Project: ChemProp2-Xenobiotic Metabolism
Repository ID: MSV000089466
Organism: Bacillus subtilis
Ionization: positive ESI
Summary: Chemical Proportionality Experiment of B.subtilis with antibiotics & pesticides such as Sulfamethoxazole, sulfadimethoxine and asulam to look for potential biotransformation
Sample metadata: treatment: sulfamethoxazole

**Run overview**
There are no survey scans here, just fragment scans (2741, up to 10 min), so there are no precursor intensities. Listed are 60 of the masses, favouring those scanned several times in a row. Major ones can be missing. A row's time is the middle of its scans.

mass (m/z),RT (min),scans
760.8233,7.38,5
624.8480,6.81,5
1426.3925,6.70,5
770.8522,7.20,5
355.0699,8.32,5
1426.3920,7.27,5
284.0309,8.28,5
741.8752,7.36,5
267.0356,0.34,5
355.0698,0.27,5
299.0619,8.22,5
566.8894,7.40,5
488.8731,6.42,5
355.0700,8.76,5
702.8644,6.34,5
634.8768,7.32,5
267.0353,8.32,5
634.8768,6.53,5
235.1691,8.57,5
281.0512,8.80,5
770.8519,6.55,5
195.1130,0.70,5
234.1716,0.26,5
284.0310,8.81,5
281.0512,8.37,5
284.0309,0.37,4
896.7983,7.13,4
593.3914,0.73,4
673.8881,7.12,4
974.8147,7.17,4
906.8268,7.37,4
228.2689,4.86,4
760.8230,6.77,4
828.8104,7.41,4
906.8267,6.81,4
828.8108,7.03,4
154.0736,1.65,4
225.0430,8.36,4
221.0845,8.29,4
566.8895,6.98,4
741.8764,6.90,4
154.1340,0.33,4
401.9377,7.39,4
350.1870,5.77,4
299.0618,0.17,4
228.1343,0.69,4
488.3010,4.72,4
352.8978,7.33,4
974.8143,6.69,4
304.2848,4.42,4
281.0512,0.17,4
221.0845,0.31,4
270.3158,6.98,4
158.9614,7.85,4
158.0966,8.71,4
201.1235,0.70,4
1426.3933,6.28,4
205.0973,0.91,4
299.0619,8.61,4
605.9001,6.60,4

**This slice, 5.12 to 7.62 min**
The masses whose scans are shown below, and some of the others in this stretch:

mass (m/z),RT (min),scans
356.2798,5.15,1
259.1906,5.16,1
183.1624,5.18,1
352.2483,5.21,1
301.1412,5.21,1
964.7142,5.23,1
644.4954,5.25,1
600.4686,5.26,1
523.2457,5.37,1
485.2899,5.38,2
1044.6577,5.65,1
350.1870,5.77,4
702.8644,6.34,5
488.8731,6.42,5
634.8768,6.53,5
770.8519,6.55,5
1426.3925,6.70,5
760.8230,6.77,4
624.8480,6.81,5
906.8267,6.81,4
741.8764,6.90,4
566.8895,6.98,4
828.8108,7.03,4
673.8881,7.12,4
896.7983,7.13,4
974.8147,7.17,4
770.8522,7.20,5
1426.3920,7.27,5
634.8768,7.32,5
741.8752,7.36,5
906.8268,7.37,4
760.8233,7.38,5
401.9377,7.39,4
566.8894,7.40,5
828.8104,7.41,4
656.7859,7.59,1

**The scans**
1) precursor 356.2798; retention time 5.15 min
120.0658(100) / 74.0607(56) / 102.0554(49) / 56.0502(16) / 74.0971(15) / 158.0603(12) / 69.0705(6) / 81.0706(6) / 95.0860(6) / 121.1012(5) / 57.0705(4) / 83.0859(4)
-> Tentatively the lipid FA 16:1 amide of threonine (C20H37NO4, [M+H]+). (p = 0.62).
Peaks: 56.0502 = C3H6N+; 57.0705 = C4H9+; 69.0705 = C5H9+; 74.0607 = C3H8NO+; 74.0971 = C4H12N+; 81.0706 = C6H9+; 83.0859 = C6H11+; 95.0860 = C7H11+; 102.0554 = C4H8NO2+; 120.0658 = C4H10NO3+; 121.1012 = C9H13+

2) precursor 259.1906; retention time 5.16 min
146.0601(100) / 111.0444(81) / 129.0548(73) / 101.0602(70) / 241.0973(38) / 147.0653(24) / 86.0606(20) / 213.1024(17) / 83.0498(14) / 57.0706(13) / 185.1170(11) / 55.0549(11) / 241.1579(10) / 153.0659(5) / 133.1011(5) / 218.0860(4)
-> Ion formula C14H27O4+; adduct and structure open. (p = 1.00).
Peaks: 55.0549 = C4H7+; 57.0706 = C4H9+; 83.0498 = C5H7O+ (loss of C9H20O3); 101.0602 = C5H9O2+ (loss of C9H18O2); 111.0444 = C6H7O2+; 129.0548 = C6H9O3+ (loss of C8H18O); 133.1011 = C10H13+; 185.1170 = C10H17O3+ (loss of C4H10O)

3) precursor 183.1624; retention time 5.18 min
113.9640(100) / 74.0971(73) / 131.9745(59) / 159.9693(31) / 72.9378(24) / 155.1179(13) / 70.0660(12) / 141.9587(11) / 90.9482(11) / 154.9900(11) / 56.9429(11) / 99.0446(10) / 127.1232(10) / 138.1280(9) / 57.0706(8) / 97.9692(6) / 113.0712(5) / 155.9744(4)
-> Small ions: 138.1280 C9H16N+, 127.1232 C7H15N2+.

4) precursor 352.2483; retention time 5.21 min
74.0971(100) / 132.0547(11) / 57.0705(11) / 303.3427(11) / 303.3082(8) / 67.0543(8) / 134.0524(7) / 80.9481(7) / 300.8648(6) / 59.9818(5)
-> Likely formula C20H33NO4 ([M+H]+, ion C20H34NO4+). (p = 0.70).
Peaks: 57.0705 = C4H9+; 67.0543 = C5H7+; 74.0971 = C4H12N+

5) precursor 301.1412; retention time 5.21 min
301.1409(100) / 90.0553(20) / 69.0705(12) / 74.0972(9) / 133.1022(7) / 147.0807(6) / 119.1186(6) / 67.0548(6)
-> Ion formula C16H22NaO4+; adduct and structure open. This ion alone may not settle the call.

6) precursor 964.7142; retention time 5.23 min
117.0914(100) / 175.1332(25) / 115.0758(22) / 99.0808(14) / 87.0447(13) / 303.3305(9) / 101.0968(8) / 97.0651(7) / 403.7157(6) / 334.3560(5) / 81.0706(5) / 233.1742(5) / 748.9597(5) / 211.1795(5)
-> Likely CC(O)COC(C)COC(C)COC(C)COC(C)COC(C)COC(C)COC(C)COC(C)COC(C)COC(C)COC(C)COC(C)COC(C)COC(C)COC(C)CO (C48H98O17, [M+NH4]+). (p = 0.74).
Peaks: 81.0706 = C6H9+; 87.0447 = C4H7O2+; 97.0651 = C6H9O+; 99.0808 = C6H11O+; 101.0968 = C6H13O+; 115.0758 = C6H11O2+; 117.0914 = C6H13O2+; 175.1332 = C9H19O3+
Ranked candidates for C48H98O17 [M+NH4]+: CC(O)COC(C)COC(C)COC(C)COC(C)COC(C)COC(C)COC(C)COC(C)COC(C)COC(C)COC(C)COC(C)COC(C)COC(C)COC(C)CO 0.74; not listed 0.26

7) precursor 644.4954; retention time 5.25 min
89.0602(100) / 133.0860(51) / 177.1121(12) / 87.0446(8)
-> Likely formula C32H66O11 ([M+NH4]+, ion C32H70NO11+). (p = 0.88). Class: Organooxygen compounds.
Peaks: 87.0446 = C4H7O2+; 89.0602 = C4H9O2+; 133.0860 = C6H13O3+; 177.1121 = C8H17O4+
Ranked candidates for C32H66O11 [M+NH4]+: CCCCCCCCCCCCOCCOCCOCCOCCOCCOCCOCCOCCOCCOCCO 0.37; CC(C)CC(C)CC(CC(C)C)OCCOCCOCCOCCOCCOCCOCCOCCOCCOCCO 0.06; CCCCCCCCCCC(C)OCCOCCOCCOCCOCCOCCOCCOCCOCCOCCO (in silico) 0.04; not listed 0.53

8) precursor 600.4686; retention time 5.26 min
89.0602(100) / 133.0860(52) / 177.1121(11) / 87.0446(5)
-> [M+NH4]+ of C30H62O10; probably Polidocanol, CCCCCCCCCCCCOCCOCCOCCOCCOCCOCCOCCOCCOCCO or a near isomer. (p = 0.86).
Peaks: 87.0446 = C4H7O2+; 89.0602 = C4H9O2+; 133.0860 = C6H13O3+; 177.1121 = C8H17O4+

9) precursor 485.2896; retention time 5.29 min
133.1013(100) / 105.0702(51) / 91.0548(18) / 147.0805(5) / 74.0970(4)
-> Likely CCCc1ccc(C2OC(C(O)CO)C3OC(c4ccc(CCC)cc4)OC(CCC)C3O2)cc1 (C29H40O6, [M+H]+). (p = 0.85).
Peaks: 91.0548 = C7H7+ benzyl/tropylium; 105.0702 = C8H9+; 133.1013 = C10H13+; 147.0805 = C10H11O+
Ranked candidates for C29H40O6 [M+H]+: CCCc1ccc(C2OC(C(O)CO)C3OC(c4ccc(CCC)cc4)OC(CCC)C3O2)cc1 0.85; not listed 0.15

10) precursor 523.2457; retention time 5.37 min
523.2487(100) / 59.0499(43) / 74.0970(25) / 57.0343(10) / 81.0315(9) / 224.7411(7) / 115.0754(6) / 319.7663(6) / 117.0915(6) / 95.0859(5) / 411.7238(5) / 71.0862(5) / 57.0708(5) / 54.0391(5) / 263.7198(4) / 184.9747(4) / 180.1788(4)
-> Elutes with scan 9, and together they fit one molecule, C29H40O6, as [M+H]+ there and [M+K]+ here. Likely CCCc1ccc(C2OC(C(O)CO)C3OC(c4ccc(CCC)cc4)OC(CCC)C3O2)cc1 (C29H40O6, [M+K]+). This ion alone may not settle the call. (p = 0.73).
Peaks: 57.0343 = C3H5O+; 57.0708 = C4H9+; 59.0499 = C3H7O+; 71.0862 = C5H11+; 95.0859 = C7H11+; 115.0754 = C6H11O2+; 117.0915 = C6H13O2+; 523.2487 = C29H40KO6+ (precursor)

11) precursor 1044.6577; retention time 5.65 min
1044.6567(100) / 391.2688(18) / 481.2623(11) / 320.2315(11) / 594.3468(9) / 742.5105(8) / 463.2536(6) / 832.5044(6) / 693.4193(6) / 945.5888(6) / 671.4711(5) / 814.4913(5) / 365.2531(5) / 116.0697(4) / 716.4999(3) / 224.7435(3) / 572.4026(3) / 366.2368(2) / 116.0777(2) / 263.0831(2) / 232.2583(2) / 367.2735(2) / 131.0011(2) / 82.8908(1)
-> Likely formula C52H91N7O13 ([M+Na]+, ion C52H91N7NaO13+). (p = 0.97).
Peaks: 320.2315 = C16H31N3NaO2+; 365.2531 = C17H34N4NaO3+; 366.2368 = C17H33N3NaO4+; 367.2735 = C22H36N2NaO+; 716.4999 = C42H67N3NaO5+; 945.5888 = C47H82N6NaO12+ (loss of C5H9NO); 1044.6567 = C52H91N7NaO13+ (precursor)

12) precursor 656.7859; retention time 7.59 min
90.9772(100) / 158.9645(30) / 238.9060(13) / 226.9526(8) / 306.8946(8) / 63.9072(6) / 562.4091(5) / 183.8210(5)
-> Likely inorganic or metal-containing ion. (p = 0.65)

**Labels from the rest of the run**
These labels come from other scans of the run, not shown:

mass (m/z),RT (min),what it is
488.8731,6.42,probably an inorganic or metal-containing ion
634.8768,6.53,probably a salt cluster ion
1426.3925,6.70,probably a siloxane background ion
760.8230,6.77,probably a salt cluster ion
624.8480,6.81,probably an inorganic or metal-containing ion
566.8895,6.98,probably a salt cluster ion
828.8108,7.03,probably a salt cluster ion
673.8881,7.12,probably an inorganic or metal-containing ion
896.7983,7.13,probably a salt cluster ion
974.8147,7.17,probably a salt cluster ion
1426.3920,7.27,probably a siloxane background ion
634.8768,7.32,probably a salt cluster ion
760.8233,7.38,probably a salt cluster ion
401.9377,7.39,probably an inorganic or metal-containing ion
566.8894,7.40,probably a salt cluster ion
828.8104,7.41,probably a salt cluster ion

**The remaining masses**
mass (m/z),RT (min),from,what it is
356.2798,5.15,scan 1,"tentatively FA 16:1 amide of threonine, C20H37NO4 [M+H]+"
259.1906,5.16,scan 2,C14H27O4+
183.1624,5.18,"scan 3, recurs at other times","unknown (perhaps background, or a peak's tail)"
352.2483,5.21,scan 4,probably C20H33NO4 [M+H]+
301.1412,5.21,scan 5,probably C16H22NaO4+
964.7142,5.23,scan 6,"likely CC(O)COC(C)COC(C)COC(C)COC(C)COC(C)COC(C)COC(C)COC(C)COC(C)COC(C)COC(C)COC(C)COC(C)COC(C)COC(C)CO, C48H98O17 [M+NH4]+, usually a lab contaminant"
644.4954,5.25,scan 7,"probably C32H66O11 [M+NH4]+, in a PEG-type series, so probably a contaminant"
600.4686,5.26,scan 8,"likely Polidocanol or an isomer, C30H62O10 [M+NH4]+, usually a lab contaminant"
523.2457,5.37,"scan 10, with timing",probably [M+K]+ of the molecule that gives 485.2899 (C29H40O6)
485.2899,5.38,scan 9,"likely CCCc1ccc(C2OC(C(O)CO)C3OC(c4ccc(CCC)cc4)OC(CCC)C3O2)cc1, C29H40O6 [M+H]+"
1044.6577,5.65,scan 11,probably C52H91N7O13 [M+Na]+
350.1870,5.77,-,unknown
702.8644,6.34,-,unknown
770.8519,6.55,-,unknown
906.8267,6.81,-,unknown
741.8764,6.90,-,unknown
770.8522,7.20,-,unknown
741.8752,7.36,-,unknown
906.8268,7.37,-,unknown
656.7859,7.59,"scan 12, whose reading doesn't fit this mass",unknown

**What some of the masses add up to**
- At 5.38 min, 2 masses probably come from one molecule, likely CCCc1ccc(C2OC(C(O)CO)C3OC(c4ccc(CCC)cc4)OC(CCC)C3O2)cc1 (C29H40O6): 485.2899 [M+H]+ and 523.2457 [M+K]+.